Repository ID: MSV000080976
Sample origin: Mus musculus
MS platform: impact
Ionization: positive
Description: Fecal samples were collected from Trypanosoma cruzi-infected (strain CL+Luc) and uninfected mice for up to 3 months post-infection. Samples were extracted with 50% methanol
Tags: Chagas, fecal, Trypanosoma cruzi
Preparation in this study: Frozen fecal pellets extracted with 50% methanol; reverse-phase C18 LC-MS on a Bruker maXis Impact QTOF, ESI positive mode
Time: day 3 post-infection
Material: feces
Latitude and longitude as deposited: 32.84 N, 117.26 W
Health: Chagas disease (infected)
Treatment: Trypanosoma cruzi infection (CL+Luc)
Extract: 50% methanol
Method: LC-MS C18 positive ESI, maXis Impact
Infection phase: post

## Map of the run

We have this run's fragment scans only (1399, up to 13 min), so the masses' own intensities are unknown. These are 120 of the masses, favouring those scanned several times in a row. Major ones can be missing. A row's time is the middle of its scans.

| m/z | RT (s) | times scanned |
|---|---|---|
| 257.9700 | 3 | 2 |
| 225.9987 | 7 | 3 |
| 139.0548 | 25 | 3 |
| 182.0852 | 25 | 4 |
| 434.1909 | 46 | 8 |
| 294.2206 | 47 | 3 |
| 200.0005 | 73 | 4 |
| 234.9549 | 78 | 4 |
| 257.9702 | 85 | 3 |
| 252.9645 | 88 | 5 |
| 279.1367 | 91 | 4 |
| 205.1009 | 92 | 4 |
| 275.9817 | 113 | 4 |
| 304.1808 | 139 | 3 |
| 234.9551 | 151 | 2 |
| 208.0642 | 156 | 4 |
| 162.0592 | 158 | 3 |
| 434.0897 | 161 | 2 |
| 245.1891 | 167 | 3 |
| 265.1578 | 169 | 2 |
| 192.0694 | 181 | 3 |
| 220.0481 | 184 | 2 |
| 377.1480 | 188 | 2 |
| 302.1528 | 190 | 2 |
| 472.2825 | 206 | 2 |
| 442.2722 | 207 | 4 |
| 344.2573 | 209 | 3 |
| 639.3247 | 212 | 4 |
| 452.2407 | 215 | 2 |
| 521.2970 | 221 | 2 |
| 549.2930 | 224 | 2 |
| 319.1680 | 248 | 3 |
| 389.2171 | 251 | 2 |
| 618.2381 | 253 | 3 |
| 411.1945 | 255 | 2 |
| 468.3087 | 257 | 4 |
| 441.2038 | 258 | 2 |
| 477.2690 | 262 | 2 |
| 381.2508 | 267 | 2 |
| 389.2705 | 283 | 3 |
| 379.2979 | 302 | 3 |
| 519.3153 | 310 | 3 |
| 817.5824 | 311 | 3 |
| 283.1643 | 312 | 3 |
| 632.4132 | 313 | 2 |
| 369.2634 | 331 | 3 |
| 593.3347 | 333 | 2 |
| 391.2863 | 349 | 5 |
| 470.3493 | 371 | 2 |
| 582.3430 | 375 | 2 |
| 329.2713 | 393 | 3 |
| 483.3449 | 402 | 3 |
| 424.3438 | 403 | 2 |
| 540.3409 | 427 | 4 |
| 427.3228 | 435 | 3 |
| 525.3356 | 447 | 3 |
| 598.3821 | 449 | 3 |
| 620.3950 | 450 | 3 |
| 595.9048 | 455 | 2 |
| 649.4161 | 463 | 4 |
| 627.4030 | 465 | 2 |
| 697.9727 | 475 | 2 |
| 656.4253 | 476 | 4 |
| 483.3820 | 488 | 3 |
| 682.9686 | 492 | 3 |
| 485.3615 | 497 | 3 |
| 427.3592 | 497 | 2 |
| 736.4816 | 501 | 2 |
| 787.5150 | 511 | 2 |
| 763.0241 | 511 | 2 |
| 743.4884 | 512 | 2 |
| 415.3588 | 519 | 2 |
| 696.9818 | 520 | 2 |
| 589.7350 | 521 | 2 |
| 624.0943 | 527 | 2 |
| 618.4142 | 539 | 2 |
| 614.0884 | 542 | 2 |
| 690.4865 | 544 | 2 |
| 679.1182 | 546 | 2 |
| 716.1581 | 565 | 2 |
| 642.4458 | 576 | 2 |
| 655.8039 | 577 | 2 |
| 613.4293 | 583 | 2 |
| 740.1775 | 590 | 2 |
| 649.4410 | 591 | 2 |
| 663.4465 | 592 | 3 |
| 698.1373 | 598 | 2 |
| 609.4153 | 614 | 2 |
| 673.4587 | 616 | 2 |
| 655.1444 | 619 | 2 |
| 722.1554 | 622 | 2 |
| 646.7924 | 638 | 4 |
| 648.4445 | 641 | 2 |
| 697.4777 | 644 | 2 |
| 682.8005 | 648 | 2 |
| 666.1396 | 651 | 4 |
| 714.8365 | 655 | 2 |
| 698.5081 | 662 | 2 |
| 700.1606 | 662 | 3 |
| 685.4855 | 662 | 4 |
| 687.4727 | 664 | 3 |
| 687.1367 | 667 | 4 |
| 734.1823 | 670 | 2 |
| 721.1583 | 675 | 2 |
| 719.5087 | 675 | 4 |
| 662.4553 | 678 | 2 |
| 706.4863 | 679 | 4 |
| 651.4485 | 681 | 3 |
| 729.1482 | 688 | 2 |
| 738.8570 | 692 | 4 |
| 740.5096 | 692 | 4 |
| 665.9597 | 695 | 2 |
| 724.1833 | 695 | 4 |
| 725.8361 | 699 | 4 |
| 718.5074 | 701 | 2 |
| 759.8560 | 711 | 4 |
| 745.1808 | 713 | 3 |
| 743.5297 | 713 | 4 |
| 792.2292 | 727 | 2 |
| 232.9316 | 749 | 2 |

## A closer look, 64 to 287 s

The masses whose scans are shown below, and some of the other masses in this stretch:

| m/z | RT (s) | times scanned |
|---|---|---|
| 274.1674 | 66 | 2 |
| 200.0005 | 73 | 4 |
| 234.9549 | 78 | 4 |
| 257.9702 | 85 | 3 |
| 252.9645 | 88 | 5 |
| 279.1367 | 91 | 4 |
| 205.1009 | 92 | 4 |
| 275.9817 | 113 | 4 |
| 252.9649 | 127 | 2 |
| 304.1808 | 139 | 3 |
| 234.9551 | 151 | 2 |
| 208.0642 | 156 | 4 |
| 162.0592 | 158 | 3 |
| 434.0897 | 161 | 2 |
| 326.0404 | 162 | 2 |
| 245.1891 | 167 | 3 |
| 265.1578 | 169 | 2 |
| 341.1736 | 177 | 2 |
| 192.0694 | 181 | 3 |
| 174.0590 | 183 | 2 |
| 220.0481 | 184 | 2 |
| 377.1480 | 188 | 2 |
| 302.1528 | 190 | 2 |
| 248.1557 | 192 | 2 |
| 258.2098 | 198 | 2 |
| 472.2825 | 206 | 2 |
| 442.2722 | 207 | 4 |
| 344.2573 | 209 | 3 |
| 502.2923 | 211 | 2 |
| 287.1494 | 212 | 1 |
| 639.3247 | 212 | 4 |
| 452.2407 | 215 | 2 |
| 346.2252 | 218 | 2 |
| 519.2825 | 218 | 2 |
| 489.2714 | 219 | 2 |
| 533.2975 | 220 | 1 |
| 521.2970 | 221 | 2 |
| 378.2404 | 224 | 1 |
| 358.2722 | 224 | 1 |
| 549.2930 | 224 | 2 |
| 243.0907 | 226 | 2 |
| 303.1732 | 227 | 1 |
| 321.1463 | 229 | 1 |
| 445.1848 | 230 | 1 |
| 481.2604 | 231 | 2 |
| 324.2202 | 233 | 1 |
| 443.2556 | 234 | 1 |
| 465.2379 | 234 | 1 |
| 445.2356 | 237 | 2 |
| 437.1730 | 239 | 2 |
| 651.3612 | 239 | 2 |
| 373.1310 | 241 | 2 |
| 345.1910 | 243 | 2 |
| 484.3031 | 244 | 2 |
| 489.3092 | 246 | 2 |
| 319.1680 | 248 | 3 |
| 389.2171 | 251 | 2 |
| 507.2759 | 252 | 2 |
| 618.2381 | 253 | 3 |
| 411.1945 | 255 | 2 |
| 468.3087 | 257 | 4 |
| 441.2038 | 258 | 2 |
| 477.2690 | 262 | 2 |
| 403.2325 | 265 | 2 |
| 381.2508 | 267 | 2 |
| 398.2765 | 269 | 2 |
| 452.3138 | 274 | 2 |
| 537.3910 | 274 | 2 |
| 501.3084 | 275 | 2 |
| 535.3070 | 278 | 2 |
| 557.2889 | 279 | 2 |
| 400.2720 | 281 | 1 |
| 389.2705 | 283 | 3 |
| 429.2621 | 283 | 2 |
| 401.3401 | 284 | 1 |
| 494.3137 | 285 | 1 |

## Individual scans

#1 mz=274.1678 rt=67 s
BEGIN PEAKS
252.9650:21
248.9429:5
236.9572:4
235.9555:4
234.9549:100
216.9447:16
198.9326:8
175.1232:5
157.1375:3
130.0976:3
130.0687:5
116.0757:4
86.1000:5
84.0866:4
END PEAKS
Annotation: Likely inorganic or metal-containing ion. A better scan would help confirm this.

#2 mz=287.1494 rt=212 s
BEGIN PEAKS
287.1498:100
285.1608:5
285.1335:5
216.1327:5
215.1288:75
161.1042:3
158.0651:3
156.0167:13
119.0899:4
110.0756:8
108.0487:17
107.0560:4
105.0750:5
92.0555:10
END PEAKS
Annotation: Ion C12H24NaO6+, likely [M+Na]+ of C12H24O6; structure open. A better scan would help confirm this.
Chance of each structure for C12H24O6 [M+Na]+: 39% 3-[2-[2-(2-propoxyethoxy)ethoxy]ethoxy]propanoic acid, CCCOCCOCCOCCOCCC(=O)O | 61% other
Peak assignments: m/z 215.1288 C11H19O4+ | m/z 287.1498 C12H24NaO6+ (precursor)

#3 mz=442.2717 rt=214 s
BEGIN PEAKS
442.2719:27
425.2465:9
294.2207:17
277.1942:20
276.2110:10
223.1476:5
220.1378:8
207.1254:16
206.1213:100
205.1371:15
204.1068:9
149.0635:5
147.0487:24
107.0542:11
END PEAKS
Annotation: Tentative composition C25H36N3O4+. A better scan would help confirm this. Some main peaks are unassigned, so the spectrum may be mixed.

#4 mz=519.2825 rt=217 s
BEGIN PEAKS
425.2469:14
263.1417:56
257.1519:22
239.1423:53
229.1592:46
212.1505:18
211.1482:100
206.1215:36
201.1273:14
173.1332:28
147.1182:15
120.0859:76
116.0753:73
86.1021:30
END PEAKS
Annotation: Ion C26H39N4O7+, likely [M+H]+ of C26H38N4O7; structure open.
Peak assignments: m/z 147.1182 C11H15+ | m/z 173.1332 C13H17+ | m/z 211.1482 C16H19+ | m/z 229.1592 C16H21O+ | m/z 239.1423 C12H19N2O3+ | m/z 257.1519 C12H21N2O4+ | m/z 263.1417 C14H19N2O3+ | m/z 425.2469 C25H33N2O4+ loss of CH6N2O3

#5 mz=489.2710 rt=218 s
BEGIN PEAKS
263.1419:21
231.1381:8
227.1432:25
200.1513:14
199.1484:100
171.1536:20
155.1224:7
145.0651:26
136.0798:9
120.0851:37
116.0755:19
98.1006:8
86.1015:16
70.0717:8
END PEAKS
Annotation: Tentative composition C25H37N4O6+.
Peak assignments: m/z 145.0651 C10H9O+ | m/z 199.1484 C15H19+ | m/z 263.1419 C14H19N2O3+

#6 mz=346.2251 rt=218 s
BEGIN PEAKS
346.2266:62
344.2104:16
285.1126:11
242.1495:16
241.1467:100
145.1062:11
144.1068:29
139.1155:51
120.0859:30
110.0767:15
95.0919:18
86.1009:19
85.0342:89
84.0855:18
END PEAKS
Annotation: Tentatively the lipid CAR 10:1;O2 (C17H31NO6, [M+H]+). Some main peaks are unassigned, so the spectrum may be mixed.

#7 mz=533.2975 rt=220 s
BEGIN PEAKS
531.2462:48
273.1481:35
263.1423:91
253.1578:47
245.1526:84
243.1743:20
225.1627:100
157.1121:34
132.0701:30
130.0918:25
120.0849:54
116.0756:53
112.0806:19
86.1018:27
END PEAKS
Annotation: Tentative composition C27H41N4O7+.
Peak assignments: m/z 132.0701 C8H8N2+• | m/z 225.1627 C12H21N2O2+ | m/z 245.1526 C11H21N2O4+ | m/z 253.1578 C13H21N2O3+ | m/z 263.1423 C14H19N2O3+

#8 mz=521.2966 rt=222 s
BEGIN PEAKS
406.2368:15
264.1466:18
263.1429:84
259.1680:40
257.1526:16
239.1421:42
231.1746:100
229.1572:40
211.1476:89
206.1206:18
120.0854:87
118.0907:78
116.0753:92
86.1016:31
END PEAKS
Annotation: Tentative composition C26H41N4O7+.

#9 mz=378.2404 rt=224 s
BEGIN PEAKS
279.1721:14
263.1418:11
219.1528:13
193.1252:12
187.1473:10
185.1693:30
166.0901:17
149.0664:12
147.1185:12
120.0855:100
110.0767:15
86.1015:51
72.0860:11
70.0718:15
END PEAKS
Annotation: Tentative composition C20H32N3O4+. Some main peaks are unassigned, so the spectrum may be mixed.

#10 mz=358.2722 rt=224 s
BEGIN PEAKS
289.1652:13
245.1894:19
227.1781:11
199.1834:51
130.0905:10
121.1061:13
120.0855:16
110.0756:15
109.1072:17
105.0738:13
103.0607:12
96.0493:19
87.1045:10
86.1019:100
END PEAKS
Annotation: Tentative composition C18H36N3O4+. Some main peaks are unassigned, so the spectrum may be mixed.

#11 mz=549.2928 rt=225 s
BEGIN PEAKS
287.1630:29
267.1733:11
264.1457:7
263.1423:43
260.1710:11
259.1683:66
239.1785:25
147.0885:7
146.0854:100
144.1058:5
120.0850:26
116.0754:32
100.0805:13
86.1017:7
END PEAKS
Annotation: Tentative composition C27H41N4O8+.
Peak assignments: m/z 146.0854 C9H10N2+• | m/z 239.1785 C13H23N2O2+ | m/z 259.1683 C12H23N2O4+ | m/z 263.1423 C14H19N2O3+ | m/z 267.1733 C14H23N2O3+ | m/z 287.1630 C13H23N2O5+

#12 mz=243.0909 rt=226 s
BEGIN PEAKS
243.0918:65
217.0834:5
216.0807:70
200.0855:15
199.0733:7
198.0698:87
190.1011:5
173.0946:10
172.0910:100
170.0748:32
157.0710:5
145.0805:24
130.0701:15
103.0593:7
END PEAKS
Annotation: Losses from the precursor: HCN to 216.0807, HNCO to 200.0855, CH3NO to 198.0698. Ranked ion formulas (unconfirmed): C11H16ClN2O2+, score 0.61; C10H16N2O3P+, score 0.15. Top candidate: [M+H]+ of C11H15ClN2O2. If C11H16ClN2O2+: peaks explained: 216.0807 C10H15ClNO2+, 200.0855 C10H15ClNO+, 198.0698 C10H13ClNO+, 172.0910 C9H15ClN+, 170.0748 C9H13ClN+. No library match.

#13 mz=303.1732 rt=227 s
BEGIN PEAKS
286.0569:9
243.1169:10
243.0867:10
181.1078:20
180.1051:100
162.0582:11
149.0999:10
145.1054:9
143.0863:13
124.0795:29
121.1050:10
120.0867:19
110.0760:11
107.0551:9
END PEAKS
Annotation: Tentative composition C17H23N2O3+. A better scan would help confirm this. Some main peaks are unassigned, so the spectrum may be mixed.

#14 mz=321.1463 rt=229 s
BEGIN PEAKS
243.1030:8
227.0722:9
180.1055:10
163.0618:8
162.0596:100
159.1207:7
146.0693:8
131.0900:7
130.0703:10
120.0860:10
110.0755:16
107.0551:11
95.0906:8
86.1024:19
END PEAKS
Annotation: Tentative composition C16H21N2O5+. Some main peaks are unassigned, so the spectrum may be mixed.

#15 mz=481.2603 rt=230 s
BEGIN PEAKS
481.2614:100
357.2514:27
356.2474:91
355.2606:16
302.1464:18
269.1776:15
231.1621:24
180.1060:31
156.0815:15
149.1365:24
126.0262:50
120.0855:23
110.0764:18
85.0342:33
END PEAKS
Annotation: Ion C21H41N2O8S+, likely [M+H]+ of C21H40N2O8S; structure open. A better scan would help confirm this.
Chance of each structure for C21H40N2O8S [M+H]+: 18% C[N+](C)(C)CC(CC(=O)[O-])OC(=O)CCCCCCCCCCC(=O)NCCS(=O)(=O)O (in silico) | 82% other
Peak assignments: m/z 120.0855 C5H14NS+ | m/z 126.0262 C5H6N2S+• | m/z 156.0815 C11H10N+ | m/z 180.1060 C7H18NO2S+ | m/z 231.1621 C12H23O4+ | m/z 269.1776 C15H25O4+ | m/z 355.2606 C19H35N2O4+ loss of C2H6O4S | m/z 356.2474 C19H34NO5+ loss of C2H7NO3S

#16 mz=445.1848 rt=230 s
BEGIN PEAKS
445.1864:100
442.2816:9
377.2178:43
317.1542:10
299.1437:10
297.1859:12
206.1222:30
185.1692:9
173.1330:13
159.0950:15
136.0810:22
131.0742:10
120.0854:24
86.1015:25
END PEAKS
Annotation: Formula: undetermined. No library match.

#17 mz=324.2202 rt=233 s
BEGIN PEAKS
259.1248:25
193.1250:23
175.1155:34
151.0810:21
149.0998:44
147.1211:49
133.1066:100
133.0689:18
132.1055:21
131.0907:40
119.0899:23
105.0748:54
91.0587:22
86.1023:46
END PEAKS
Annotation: Tentative composition C18H30NO4+. Some main peaks are unassigned, so the spectrum may be mixed.

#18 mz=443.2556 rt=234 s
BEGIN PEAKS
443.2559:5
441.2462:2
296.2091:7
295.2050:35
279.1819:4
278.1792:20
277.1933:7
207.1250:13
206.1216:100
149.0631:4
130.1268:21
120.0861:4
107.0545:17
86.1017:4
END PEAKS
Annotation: Tentative composition C25H35N2O5+. A better scan would help confirm this. Some main peaks are unassigned, so the spectrum may be mixed.

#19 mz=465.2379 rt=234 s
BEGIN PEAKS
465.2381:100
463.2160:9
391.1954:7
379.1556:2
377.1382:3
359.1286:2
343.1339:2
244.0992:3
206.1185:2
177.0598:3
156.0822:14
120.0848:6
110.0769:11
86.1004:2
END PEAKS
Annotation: Tentative composition C25H34N2NaO5+. Another ion of the same compound would help confirm this.

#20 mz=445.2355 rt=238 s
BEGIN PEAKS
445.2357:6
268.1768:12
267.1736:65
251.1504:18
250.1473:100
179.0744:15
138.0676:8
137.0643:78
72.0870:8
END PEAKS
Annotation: Tentatively JBIR-94, COc1cc(CCC(=O)NCCCCNC(=O)CCc2ccc(O)c(OC)c2)ccc1O (C24H32N2O6, [M+H]+).
Chance of each structure for C24H32N2O6 [M+H]+: 67% JBIR-94, COc1cc(CCC(=O)NCCCCNC(=O)CCc2ccc(O)c(OC)c2)ccc1O | 33% other
Peak assignments: m/z 179.0744 C13H9N+• | m/z 267.1736 C14H23N2O3+ loss of C10H10O3 | m/z 445.2357 C24H33N2O6+ (precursor)

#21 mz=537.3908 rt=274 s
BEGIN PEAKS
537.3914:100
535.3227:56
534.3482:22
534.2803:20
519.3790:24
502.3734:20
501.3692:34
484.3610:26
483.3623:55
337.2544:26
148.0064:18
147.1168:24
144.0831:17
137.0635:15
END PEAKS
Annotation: Ion formula C30H53N2O6+; adduct and structure open. A better scan would help confirm this.

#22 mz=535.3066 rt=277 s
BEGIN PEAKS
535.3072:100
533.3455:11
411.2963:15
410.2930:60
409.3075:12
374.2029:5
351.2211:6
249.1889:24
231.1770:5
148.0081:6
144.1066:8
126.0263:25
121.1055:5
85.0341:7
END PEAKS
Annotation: Tentative composition C25H47N2O8S+.
Chance of each structure for C25H46N2O8S [M+H]+: 22% C[N+](C)(C)CC(CC(=O)[O-])OC(=O)CCCCCCCC=CCCCCCC(=O)NCCS(=O)(=O)O (in silico) | 78% other
Peak assignments: m/z 126.0263 C5H6N2S+• | m/z 148.0081 C4H6NO3S+ | m/z 231.1770 C16H23O+ | m/z 249.1889 C13H29O2S+ | m/z 374.2029 C18H32NO5S+ loss of C7H15NO3 | m/z 409.3075 C23H41N2O4+ loss of C2H6O4S | m/z 535.3072 C25H47N2O8S+ (precursor)

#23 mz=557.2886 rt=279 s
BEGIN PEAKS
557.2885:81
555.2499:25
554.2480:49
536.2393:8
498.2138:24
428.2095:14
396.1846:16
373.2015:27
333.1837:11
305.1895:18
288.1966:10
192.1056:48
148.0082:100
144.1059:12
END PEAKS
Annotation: Ion C25H46N2NaO8S+, likely [M+Na]+ of C25H46N2O8S; structure open. Another ion of the same compound would help confirm this.
Peak assignments: m/z 148.0082 C4H6NO3S+ | m/z 192.1056 C8H18NO2S+ | m/z 396.1846 C18H31NNaO5S+ loss of C7H15NO3 | m/z 498.2138 C22H37NNaO8S+ loss of C3H9N | m/z 557.2885 C25H46N2NaO8S+ (precursor)

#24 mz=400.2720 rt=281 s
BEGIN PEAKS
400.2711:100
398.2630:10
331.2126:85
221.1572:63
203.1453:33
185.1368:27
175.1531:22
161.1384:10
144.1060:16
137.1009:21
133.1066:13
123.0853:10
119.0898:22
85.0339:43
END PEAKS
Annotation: Ion formula C21H38NO6+; adduct and structure open.

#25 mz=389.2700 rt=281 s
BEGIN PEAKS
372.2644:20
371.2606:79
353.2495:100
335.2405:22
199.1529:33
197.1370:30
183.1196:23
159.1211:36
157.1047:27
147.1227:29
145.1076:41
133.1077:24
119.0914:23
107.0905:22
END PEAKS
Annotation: Ion formula C24H37O4+; adduct and structure open. Some main peaks are unassigned, so the spectrum may be mixed.

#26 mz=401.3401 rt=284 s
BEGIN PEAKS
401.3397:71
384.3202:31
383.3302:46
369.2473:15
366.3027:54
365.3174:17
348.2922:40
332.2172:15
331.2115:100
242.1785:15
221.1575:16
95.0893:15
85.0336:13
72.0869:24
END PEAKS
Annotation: Ion C22H45N2O4+, likely [M+H]+ of C22H44N2O4; structure open. Some main peaks are unassigned, so the spectrum may be mixed.

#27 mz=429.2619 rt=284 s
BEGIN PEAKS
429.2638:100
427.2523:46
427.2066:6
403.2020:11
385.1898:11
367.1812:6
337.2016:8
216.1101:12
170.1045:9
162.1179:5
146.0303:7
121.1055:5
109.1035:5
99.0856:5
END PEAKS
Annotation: Tentative composition C24H38NaO5+. Another ion of the same compound would help confirm this.

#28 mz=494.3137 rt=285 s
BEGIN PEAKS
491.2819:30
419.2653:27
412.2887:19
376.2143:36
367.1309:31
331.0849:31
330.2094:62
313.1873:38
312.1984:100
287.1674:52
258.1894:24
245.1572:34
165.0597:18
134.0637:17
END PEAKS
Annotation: Tentative composition C27H44NO7+. This spectrum alone may not be enough to confirm it. Some main peaks are unassigned, so the spectrum may be mixed.

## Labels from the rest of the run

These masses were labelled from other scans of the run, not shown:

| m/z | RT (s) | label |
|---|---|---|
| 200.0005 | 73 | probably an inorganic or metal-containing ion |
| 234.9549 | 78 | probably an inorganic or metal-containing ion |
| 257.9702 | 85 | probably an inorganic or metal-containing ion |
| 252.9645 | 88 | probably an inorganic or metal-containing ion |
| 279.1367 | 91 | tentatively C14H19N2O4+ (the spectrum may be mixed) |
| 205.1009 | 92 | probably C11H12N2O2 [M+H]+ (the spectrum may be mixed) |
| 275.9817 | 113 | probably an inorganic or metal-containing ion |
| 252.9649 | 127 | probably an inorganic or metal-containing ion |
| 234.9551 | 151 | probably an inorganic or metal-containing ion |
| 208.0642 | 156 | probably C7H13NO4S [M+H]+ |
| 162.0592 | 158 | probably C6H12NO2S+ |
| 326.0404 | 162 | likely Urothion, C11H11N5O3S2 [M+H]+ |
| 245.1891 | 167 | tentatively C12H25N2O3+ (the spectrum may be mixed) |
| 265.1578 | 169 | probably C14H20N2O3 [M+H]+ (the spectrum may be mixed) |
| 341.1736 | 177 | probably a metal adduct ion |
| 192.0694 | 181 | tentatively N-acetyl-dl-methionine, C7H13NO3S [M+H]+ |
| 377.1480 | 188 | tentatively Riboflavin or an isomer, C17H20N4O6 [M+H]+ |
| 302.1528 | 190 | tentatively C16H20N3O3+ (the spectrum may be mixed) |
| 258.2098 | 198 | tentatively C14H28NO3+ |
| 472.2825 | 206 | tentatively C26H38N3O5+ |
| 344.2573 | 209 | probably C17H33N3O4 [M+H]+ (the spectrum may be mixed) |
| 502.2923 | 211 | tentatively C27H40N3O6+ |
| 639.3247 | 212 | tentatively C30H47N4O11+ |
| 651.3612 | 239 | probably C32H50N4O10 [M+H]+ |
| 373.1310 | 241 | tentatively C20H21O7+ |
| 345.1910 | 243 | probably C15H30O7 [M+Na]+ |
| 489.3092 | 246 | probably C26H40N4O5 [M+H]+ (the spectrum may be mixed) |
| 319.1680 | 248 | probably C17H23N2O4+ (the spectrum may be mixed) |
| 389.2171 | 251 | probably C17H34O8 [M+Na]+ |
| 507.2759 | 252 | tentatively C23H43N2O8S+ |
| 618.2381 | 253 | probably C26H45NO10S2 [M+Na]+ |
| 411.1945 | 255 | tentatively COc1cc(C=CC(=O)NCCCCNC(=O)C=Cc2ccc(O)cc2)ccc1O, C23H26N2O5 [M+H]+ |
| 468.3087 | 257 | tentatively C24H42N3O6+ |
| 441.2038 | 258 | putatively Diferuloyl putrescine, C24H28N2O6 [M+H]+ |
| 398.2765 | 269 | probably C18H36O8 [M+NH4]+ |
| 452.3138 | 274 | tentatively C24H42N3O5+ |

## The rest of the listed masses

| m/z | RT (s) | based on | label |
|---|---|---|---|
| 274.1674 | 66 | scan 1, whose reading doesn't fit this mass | unknown |
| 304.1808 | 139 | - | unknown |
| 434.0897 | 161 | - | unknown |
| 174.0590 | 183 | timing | probably [M+H-H2O]+ of the molecule that gives 192.0694 (tentatively N-acetyl-dl-methionine) |
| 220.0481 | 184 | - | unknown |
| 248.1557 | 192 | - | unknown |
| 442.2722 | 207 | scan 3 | tentatively C25H36N3O4+ (the spectrum may be mixed) |
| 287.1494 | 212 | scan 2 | probably C12H24O6 [M+Na]+ |
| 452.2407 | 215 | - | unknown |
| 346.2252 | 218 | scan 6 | tentatively CAR 10:1;O2, C17H31NO6 [M+H]+ (the spectrum may be mixed) |
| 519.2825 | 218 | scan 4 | probably C26H38N4O7 [M+H]+ |
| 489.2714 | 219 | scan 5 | tentatively C25H37N4O6+ |
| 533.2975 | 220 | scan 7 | tentatively C27H41N4O7+ |
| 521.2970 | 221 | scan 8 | tentatively C26H41N4O7+ |
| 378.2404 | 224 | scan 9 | tentatively C20H32N3O4+ (the spectrum may be mixed) |
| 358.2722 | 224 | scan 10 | tentatively C18H36N3O4+ (the spectrum may be mixed) |
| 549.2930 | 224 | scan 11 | tentatively C27H41N4O8+ |
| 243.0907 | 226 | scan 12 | unknown |
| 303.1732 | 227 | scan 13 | tentatively C17H23N2O3+ (the spectrum may be mixed) |
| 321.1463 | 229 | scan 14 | tentatively C16H21N2O5+ (the spectrum may be mixed) |
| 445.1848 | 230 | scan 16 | unknown |
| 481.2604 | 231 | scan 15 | probably C21H40N2O8S [M+H]+ |
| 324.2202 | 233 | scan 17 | tentatively C18H30NO4+ (the spectrum may be mixed) |
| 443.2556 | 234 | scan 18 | tentatively C25H35N2O5+ (the spectrum may be mixed) |
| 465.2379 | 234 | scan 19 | tentatively C25H34N2NaO5+ |
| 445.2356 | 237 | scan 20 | tentatively JBIR-94, C24H32N2O6 [M+H]+ |
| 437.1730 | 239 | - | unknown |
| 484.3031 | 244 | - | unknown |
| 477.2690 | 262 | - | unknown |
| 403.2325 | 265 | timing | probably [M+Na]+ of the molecule that gives 398.2765 (C18H36O8) |
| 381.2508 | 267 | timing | probably [M+H]+ of the molecule that gives 398.2765 (C18H36O8) |
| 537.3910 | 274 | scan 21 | probably C30H53N2O6+ |
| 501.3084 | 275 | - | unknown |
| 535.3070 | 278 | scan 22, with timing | probably [M+H]+ of the molecule that gives 557.2889 (C25H46N2O8S) |
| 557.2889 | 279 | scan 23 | probably C25H46N2O8S [M+Na]+ |
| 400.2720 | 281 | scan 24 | probably C21H38NO6+ |
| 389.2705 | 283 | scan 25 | probably C24H37O4+ (the spectrum may be mixed) |
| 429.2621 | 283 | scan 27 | tentatively C24H38NaO5+ |
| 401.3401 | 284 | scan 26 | probably C22H44N2O4 [M+H]+ (the spectrum may be mixed) |
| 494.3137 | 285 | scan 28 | tentatively C27H44NO7+ (the spectrum may be mixed) |

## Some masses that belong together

- At 181 s, 2 masses probably come from one molecule, tentatively N-acetyl-dl-methionine (C7H13NO3S): 192.0694 [M+H]+ and 174.0590 [M+H-H2O]+.
- At 269 s, 3 masses probably come from one molecule, C18H36O8: 398.2765 [M+NH4]+, 381.2508 [M+H]+ and 403.2325 [M+Na]+.
- At 279 s, 2 masses probably come from one molecule, C25H46N2O8S: 557.2889 [M+Na]+ and 535.3070 [M+H]+.